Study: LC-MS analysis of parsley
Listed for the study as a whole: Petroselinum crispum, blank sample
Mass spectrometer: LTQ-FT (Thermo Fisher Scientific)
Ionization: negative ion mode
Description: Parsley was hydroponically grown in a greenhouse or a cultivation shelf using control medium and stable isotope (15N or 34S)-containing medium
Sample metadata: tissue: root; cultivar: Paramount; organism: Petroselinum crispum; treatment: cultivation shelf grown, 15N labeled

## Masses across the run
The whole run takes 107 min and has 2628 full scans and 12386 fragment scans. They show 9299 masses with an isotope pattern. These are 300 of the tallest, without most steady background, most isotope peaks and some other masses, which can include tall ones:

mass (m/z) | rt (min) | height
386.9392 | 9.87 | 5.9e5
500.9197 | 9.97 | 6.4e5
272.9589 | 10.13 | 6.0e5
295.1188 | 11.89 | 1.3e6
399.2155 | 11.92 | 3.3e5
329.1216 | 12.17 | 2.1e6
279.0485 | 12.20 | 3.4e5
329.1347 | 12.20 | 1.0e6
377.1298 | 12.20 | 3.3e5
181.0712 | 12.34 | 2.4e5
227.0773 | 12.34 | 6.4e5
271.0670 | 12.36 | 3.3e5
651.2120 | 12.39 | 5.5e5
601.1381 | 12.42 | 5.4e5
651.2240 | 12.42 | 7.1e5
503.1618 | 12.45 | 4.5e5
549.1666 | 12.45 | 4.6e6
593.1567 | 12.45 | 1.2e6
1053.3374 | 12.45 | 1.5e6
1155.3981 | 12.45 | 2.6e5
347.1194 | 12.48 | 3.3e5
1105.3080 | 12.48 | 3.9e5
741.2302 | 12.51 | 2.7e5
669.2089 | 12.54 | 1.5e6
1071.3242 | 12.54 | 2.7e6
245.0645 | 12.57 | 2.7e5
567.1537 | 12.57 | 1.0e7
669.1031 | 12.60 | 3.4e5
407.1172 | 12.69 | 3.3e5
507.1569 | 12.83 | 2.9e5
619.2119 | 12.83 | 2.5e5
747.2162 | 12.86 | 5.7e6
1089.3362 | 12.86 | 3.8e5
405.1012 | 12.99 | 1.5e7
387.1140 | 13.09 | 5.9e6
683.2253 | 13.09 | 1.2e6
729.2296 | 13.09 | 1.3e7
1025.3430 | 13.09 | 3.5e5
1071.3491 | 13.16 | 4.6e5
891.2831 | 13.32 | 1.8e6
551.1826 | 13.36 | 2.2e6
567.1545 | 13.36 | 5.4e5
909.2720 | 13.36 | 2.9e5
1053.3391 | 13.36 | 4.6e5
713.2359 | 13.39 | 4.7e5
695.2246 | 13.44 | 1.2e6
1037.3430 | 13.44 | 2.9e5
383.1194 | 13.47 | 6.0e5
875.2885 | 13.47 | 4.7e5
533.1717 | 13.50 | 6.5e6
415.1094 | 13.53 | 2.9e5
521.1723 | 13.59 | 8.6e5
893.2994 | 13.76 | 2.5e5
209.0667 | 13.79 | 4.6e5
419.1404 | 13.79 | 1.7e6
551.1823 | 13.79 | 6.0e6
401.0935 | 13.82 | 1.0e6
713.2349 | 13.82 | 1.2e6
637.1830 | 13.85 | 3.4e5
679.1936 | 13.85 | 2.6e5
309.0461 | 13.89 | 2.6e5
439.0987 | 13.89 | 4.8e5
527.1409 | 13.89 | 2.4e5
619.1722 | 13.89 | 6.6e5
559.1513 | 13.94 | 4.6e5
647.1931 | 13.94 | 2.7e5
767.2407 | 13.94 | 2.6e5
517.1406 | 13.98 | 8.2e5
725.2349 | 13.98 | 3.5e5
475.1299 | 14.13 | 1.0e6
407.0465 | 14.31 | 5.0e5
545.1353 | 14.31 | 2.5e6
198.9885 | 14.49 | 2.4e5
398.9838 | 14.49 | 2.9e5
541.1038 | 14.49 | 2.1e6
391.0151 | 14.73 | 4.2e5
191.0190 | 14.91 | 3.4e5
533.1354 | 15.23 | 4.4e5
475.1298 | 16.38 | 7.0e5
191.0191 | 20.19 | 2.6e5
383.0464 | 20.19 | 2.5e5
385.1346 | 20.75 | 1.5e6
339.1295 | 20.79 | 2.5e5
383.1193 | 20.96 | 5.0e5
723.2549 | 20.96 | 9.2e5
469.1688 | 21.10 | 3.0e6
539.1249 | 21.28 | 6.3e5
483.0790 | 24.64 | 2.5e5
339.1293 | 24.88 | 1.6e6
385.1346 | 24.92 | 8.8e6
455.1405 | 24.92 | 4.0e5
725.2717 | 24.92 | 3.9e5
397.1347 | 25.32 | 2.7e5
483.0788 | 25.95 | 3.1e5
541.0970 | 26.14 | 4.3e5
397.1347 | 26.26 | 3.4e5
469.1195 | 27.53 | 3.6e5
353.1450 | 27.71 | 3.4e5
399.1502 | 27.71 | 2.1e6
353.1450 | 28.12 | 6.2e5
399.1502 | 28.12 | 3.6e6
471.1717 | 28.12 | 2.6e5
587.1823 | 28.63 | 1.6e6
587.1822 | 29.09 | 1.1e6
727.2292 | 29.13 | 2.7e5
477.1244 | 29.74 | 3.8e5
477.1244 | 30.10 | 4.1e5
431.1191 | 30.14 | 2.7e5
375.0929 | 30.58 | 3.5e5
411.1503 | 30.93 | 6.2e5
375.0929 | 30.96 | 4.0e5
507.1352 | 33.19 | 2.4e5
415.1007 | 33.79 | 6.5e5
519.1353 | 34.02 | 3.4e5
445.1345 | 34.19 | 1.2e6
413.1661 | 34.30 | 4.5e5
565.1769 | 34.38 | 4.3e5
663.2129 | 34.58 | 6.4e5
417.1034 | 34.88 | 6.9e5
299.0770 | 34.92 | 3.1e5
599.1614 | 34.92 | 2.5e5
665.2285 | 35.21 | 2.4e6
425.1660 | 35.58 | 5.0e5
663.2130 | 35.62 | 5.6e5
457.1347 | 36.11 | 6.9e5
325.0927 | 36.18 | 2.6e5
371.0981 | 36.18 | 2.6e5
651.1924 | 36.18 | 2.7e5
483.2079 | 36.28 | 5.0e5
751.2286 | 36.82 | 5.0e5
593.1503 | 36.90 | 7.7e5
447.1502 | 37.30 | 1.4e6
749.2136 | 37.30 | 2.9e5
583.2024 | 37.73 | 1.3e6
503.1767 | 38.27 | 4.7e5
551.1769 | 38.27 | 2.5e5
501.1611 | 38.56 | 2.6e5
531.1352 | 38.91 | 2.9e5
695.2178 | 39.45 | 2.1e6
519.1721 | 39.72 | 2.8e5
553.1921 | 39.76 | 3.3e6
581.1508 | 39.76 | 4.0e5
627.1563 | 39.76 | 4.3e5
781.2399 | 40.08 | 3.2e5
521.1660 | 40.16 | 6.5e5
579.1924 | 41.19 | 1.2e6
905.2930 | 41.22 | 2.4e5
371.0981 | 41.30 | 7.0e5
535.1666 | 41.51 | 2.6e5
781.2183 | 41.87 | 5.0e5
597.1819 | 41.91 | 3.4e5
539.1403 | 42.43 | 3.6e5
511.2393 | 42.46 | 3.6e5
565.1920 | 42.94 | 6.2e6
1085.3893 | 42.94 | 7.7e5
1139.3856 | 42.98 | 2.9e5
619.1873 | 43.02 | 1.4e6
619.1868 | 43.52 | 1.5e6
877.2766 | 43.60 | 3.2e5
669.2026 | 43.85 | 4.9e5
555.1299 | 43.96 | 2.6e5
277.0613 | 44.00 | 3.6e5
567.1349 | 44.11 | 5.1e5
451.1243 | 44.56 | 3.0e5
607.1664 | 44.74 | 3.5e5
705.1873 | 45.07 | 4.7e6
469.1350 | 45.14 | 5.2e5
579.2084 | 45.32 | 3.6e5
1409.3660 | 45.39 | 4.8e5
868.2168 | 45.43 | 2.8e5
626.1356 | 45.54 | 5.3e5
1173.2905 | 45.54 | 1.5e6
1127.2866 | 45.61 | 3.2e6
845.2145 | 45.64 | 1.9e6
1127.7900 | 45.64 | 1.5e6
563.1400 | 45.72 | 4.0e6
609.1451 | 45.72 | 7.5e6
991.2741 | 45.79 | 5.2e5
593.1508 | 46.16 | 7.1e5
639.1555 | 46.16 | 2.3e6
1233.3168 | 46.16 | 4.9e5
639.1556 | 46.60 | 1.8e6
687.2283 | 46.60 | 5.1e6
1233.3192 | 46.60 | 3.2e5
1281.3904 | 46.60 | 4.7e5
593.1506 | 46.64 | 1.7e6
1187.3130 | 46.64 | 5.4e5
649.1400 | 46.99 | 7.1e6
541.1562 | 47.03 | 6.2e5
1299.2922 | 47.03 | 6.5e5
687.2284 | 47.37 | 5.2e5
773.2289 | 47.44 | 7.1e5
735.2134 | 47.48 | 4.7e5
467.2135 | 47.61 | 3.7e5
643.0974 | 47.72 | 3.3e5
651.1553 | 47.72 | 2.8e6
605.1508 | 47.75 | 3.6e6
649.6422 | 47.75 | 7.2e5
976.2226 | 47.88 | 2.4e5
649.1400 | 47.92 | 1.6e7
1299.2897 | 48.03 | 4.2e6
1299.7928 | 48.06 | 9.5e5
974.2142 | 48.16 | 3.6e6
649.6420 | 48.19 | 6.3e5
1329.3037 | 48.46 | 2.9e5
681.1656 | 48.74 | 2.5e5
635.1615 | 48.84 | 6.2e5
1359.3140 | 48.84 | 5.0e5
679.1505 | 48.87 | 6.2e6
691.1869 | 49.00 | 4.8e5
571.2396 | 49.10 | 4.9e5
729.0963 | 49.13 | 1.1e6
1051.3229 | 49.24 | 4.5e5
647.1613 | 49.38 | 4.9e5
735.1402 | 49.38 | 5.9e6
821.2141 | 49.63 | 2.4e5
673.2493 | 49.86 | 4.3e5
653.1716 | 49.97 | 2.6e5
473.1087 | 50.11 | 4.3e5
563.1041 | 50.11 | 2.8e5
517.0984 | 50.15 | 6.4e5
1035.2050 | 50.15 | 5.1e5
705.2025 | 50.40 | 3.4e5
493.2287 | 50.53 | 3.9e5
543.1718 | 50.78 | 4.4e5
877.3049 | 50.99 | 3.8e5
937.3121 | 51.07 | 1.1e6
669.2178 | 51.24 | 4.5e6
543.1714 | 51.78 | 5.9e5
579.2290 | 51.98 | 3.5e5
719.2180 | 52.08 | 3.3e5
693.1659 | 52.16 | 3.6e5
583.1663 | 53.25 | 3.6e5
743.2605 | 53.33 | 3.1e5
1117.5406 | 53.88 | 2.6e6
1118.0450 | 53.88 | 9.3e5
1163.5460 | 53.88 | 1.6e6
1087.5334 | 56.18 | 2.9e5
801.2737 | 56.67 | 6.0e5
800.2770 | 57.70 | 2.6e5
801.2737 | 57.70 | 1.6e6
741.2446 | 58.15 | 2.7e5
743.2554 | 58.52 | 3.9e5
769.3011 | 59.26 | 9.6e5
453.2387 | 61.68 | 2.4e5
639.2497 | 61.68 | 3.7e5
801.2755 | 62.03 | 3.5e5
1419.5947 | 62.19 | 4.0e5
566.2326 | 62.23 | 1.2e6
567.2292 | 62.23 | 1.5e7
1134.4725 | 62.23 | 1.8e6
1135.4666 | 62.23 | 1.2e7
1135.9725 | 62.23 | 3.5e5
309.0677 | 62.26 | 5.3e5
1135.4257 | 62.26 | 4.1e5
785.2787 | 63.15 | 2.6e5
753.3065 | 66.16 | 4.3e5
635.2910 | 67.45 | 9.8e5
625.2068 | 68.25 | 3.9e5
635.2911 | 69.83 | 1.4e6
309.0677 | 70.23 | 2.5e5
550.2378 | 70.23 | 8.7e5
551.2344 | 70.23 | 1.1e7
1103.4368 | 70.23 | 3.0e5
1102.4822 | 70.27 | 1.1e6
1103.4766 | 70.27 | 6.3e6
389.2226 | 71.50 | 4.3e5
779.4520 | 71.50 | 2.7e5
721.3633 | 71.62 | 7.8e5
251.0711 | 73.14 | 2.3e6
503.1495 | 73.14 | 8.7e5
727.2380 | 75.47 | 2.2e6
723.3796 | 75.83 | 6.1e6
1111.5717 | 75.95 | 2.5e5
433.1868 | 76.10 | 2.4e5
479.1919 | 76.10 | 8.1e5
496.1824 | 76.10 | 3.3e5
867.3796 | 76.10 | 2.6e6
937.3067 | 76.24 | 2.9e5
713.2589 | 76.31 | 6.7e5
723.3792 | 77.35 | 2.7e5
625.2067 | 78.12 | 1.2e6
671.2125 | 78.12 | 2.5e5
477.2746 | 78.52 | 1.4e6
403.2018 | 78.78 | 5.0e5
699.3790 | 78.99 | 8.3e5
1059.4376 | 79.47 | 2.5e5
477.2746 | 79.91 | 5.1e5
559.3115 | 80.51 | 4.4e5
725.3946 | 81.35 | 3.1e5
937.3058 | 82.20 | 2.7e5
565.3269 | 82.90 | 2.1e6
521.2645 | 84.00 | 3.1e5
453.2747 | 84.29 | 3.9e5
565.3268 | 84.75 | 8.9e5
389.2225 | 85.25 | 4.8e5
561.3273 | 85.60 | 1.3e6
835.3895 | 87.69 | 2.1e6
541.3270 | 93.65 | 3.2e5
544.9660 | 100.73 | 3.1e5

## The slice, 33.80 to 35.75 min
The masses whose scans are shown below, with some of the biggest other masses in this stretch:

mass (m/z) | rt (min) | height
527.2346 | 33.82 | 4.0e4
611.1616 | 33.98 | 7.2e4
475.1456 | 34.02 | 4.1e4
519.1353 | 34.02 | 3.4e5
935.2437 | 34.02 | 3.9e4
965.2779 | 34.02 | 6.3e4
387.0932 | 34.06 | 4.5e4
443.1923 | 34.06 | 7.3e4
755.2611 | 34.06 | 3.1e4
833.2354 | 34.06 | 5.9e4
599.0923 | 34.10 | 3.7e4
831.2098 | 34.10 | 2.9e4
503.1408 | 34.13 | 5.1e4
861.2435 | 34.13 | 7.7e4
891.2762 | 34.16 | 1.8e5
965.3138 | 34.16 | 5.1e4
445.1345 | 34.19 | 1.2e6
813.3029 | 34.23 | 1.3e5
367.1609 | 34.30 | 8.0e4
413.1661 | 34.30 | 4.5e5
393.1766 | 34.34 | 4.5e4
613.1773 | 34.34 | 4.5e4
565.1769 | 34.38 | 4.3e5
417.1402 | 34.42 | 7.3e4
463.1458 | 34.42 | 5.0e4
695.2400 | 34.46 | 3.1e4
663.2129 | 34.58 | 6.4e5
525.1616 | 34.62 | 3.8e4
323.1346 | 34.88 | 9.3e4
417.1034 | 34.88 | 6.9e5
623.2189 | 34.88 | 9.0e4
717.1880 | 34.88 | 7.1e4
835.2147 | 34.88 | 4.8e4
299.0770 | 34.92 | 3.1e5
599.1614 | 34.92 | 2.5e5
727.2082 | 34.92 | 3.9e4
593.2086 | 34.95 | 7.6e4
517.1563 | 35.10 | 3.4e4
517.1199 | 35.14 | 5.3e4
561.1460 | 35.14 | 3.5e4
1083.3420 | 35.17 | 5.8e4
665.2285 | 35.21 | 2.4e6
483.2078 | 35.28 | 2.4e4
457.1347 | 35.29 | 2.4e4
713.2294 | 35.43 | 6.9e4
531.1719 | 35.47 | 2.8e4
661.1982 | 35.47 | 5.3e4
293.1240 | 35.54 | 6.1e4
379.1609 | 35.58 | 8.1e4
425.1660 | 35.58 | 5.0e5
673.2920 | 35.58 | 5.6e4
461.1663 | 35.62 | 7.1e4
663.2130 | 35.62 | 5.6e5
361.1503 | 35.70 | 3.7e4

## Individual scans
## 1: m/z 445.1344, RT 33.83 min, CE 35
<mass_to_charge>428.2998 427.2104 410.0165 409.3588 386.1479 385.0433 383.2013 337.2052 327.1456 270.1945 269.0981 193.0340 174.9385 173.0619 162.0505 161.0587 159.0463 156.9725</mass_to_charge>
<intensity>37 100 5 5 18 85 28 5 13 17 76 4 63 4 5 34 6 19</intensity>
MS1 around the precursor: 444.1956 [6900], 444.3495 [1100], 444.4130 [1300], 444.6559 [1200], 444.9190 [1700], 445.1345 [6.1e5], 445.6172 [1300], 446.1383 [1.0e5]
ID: Tentative composition C19H25O12-. Some main peaks are unassigned, so the spectrum may be mixed.

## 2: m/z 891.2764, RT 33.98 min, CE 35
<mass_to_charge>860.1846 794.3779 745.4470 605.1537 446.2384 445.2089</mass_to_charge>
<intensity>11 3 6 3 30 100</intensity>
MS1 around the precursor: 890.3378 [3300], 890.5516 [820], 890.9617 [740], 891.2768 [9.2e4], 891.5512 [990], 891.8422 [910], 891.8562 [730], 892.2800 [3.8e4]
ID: Tentative composition C38H51O24-.
Fragment ions: 445.2089 C21H33O10-

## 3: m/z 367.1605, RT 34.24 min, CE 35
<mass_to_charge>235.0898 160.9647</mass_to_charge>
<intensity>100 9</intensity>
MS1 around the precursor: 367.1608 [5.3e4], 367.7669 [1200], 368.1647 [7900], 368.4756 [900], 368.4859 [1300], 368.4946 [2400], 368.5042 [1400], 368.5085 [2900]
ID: Tentative composition C15H27O10-. This scan alone may not settle the call. Some main peaks are unassigned, so the spectrum may be mixed.

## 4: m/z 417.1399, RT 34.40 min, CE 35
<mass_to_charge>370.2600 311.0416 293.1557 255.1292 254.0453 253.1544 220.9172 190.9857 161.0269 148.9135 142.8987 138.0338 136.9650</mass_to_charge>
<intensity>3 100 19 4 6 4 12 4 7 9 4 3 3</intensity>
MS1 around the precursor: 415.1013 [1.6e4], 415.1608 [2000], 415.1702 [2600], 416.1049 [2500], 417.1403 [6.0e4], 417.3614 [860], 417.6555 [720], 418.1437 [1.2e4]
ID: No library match. Candidate ion formulas, none certain: C20H22FN4O3S- 0.88. The first would be C20H23FN4O3S as [M-H]-.

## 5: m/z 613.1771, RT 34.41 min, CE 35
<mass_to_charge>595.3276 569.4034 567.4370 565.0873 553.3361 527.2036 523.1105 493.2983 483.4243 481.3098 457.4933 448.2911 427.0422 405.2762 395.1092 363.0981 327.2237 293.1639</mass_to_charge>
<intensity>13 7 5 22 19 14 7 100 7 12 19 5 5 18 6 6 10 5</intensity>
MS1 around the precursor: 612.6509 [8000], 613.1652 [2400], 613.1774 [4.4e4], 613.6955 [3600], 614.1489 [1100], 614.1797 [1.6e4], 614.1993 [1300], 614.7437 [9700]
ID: Tentative composition C27H33O16-. Some main peaks are unassigned, so the spectrum may be mixed.

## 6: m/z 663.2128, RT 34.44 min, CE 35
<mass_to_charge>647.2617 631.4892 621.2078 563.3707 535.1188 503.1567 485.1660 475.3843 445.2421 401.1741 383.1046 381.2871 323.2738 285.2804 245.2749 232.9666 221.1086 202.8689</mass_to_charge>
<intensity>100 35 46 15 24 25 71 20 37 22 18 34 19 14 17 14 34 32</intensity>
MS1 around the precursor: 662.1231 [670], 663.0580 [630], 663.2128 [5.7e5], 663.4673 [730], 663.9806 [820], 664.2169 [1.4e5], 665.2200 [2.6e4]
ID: Tentative composition C28H39O18-. Some main peaks are unassigned, so the spectrum may be mixed.

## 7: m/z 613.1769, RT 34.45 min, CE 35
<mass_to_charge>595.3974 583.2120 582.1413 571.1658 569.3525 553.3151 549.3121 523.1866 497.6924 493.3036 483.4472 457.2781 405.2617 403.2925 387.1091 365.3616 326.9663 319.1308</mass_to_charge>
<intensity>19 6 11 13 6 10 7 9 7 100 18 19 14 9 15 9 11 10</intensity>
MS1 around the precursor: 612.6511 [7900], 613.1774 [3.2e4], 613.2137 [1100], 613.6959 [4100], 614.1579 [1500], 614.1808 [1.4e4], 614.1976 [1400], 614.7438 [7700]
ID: Tentative composition C27H33O16-. Some main peaks are unassigned, so the spectrum may be mixed.

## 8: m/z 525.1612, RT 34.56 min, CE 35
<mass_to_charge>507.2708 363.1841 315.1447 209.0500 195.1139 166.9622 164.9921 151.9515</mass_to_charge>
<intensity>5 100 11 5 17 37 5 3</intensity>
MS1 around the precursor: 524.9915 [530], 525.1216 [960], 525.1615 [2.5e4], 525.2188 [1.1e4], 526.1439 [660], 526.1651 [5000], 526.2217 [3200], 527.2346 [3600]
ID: Tentative composition C24H29O13-. This scan alone may not settle the call.

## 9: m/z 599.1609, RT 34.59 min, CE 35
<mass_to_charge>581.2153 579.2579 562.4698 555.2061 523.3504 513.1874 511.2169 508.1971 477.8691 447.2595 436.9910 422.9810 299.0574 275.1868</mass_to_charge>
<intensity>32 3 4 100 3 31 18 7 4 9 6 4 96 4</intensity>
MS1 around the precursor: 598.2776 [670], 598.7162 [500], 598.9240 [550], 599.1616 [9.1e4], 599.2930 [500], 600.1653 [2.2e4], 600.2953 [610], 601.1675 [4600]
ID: Tentative composition C26H31O16-. Some main peaks are unassigned, so the spectrum may be mixed.

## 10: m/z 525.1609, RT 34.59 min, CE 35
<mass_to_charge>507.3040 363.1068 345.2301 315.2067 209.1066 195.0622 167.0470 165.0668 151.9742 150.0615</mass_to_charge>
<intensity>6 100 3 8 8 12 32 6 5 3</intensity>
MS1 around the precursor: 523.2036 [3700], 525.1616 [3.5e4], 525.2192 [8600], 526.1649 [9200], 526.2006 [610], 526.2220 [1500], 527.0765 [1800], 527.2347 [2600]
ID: Tentative composition C24H29O13-.

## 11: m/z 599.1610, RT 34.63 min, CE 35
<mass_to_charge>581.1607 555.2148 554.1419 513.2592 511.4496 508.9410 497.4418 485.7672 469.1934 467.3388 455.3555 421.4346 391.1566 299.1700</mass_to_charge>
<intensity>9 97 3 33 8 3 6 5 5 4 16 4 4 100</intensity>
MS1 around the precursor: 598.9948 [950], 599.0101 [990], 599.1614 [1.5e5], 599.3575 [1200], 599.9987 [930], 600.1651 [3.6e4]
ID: Tentative composition C26H31O16-. Some main peaks are unassigned, so the spectrum may be mixed.

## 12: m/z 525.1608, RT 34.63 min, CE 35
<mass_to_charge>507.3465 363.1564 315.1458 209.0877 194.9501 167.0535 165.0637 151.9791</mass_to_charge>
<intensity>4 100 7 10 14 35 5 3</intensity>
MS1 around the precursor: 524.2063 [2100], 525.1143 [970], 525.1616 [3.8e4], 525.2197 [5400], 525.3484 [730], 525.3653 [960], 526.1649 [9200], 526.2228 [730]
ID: Tentative composition C24H29O13-. This scan alone may not settle the call. Some main peaks are unassigned, so the spectrum may be mixed.

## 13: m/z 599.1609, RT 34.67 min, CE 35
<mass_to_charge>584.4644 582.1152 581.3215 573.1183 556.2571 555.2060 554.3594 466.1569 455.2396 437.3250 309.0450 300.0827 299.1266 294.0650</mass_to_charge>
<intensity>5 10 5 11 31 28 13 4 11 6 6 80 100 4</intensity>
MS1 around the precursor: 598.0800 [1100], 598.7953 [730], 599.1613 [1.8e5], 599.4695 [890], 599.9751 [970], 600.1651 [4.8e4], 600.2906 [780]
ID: Tentative composition C26H31O16-.

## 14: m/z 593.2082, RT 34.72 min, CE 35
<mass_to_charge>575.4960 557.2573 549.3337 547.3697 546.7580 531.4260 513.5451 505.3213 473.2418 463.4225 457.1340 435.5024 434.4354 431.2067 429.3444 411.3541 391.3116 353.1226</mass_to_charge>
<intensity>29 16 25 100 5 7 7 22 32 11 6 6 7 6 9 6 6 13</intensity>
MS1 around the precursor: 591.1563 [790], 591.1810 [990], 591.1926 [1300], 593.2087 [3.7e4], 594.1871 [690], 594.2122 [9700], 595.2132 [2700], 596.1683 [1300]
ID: Tentative composition C25H37O16-. Some main peaks are unassigned, so the spectrum may be mixed.

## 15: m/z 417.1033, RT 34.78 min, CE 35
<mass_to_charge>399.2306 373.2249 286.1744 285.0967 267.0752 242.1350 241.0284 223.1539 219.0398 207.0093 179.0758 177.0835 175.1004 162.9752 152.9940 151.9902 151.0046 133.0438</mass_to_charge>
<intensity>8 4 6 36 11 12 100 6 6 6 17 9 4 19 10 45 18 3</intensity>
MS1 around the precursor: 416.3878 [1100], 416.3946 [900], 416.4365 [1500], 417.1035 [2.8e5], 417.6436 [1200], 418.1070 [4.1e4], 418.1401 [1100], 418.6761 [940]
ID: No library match. Candidate ion formulas, none certain: C13H27N2O7P2S- 0.22.

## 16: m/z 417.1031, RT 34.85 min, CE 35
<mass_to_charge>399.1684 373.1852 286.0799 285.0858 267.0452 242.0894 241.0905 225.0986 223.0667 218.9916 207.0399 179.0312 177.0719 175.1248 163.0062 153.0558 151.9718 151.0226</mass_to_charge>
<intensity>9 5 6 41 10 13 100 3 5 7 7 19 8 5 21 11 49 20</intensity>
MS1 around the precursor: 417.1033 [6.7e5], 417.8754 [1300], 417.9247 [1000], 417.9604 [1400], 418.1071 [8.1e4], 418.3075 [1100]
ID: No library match. Candidate ion formulas, none certain: C13H27N2O7P2S- 0.20.

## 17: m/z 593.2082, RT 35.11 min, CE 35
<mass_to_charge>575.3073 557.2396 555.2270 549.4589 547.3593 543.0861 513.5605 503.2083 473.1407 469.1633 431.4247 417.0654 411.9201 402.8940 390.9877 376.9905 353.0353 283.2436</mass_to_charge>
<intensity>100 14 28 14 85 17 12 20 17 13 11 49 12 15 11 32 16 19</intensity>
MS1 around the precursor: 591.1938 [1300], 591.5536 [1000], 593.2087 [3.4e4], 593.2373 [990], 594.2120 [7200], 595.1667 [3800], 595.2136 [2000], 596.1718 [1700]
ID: Tentative composition C25H37O16-. Some main peaks are unassigned, so the spectrum may be mixed.

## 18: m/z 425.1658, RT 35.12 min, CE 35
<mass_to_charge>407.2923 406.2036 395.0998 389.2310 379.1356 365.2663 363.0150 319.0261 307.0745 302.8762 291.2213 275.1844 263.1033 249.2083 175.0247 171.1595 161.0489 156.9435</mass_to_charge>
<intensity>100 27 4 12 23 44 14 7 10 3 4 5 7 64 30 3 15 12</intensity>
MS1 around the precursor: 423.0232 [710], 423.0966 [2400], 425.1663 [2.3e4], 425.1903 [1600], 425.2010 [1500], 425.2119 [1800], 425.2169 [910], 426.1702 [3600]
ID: Tentative composition C17H29O12-. Some main peaks are unassigned, so the spectrum may be mixed.

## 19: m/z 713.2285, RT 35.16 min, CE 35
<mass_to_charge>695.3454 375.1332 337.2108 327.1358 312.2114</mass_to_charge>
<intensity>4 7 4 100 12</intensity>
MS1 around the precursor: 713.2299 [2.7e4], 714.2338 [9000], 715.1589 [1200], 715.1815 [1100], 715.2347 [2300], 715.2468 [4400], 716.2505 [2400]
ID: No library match. Candidate ion formulas, none certain: C37H37N4O9S- 0.11.

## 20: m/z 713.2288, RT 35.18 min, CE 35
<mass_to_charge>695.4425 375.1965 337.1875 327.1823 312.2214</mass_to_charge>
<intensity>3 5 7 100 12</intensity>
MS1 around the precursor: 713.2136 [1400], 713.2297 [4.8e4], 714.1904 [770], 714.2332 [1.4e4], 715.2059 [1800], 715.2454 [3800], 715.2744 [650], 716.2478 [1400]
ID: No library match. Candidate ion formulas, none certain: C26H42N4O17P- 0.60. The first would be C26H43N4O17P as [M-H]-.

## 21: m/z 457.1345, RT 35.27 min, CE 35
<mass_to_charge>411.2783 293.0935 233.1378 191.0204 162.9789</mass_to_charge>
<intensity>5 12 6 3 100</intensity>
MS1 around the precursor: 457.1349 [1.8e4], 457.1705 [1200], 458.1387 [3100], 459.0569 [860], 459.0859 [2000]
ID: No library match. Candidate ion formulas, none certain: C14H26N4O11P- 0.09.

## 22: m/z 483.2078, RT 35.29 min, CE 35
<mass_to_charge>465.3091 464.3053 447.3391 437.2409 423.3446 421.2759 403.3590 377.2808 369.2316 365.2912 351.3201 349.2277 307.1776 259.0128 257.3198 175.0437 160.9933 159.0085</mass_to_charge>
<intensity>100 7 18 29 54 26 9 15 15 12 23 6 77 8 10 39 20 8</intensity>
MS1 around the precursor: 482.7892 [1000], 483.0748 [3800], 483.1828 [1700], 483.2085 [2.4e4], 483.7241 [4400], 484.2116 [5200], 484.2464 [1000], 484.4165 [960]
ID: Tentative composition C20H35O13-. Some main peaks are unassigned, so the spectrum may be mixed.

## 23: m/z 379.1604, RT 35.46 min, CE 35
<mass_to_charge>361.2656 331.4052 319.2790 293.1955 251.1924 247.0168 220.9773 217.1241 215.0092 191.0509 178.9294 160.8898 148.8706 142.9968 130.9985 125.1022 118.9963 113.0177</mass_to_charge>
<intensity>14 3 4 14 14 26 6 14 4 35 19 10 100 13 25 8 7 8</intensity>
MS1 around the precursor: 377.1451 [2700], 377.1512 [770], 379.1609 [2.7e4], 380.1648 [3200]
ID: Tentative composition C16H27O10-. Some main peaks are unassigned, so the spectrum may be mixed.

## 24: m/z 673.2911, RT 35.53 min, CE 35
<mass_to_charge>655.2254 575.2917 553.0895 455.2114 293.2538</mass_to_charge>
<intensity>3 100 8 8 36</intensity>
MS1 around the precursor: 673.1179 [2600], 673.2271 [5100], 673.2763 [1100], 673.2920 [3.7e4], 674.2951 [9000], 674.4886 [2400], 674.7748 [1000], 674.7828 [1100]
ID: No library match. Candidate ion formulas, none certain: C32H51O11P2- 0.69. The first would be C32H52O11P2 as [M-H]-. Assuming C32H51O11P2-: assigned ions: 575.2917 C28H49O8P2-, 455.2114 C23H37O5P2-.

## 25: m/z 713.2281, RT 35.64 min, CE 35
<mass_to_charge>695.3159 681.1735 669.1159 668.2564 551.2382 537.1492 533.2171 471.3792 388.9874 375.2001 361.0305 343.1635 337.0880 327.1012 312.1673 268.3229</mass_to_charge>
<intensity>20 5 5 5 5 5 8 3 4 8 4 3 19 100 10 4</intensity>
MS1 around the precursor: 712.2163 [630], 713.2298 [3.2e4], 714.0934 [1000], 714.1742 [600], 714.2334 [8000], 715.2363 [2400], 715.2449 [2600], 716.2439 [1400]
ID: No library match. Candidate ion formulas, none certain: C24H47N2O18P2- 0.10.

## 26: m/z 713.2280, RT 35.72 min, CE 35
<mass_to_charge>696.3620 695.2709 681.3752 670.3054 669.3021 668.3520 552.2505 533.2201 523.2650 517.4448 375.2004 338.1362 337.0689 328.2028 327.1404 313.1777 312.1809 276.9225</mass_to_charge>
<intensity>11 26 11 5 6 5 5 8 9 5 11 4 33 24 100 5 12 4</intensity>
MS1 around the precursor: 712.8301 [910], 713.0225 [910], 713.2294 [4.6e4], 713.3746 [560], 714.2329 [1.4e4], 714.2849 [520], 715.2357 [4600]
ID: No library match. Candidate ion formulas, none certain: C26H42N4O17P- 0.15.

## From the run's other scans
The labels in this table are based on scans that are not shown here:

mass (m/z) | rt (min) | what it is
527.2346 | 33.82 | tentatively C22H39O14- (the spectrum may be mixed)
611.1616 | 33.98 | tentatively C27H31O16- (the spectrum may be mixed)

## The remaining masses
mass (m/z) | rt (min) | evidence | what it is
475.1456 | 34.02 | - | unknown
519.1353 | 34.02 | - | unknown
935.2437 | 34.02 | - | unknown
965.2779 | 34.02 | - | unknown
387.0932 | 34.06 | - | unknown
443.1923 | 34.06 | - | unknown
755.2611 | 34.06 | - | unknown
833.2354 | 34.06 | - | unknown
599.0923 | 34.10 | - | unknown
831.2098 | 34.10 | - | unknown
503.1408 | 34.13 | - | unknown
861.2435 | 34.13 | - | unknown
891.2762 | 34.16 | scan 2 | tentatively C38H51O24-
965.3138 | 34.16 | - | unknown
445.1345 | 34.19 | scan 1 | tentatively C19H25O12- (the spectrum may be mixed)
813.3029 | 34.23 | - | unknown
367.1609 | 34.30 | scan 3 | tentatively C15H27O10- (the spectrum may be mixed)
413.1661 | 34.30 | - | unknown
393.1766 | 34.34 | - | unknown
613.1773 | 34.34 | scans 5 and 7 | tentatively C27H33O16- (the spectrum may be mixed)
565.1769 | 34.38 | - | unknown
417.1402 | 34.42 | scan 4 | unknown
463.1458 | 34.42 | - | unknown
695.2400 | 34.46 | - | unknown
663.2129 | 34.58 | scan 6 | tentatively C28H39O18- (the spectrum may be mixed)
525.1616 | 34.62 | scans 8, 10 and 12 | tentatively C24H29O13-
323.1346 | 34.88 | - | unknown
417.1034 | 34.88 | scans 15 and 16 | unknown
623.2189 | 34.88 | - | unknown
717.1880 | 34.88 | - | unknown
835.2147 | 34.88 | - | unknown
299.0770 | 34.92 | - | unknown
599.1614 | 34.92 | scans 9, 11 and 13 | tentatively C26H31O16- (the spectrum may be mixed)
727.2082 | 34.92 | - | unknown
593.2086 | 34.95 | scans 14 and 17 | tentatively C25H37O16- (the spectrum may be mixed)
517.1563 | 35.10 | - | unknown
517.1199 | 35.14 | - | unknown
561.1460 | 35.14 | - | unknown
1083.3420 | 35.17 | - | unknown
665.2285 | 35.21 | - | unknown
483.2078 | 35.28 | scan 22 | tentatively C20H35O13- (the spectrum may be mixed)
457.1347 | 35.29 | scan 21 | unknown
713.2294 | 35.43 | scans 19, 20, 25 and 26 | unknown
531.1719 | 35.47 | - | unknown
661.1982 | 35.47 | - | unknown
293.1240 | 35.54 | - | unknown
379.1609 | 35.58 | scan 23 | tentatively C16H27O10- (the spectrum may be mixed)
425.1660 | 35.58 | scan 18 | tentatively C17H29O12- (the spectrum may be mixed)
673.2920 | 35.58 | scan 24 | unknown
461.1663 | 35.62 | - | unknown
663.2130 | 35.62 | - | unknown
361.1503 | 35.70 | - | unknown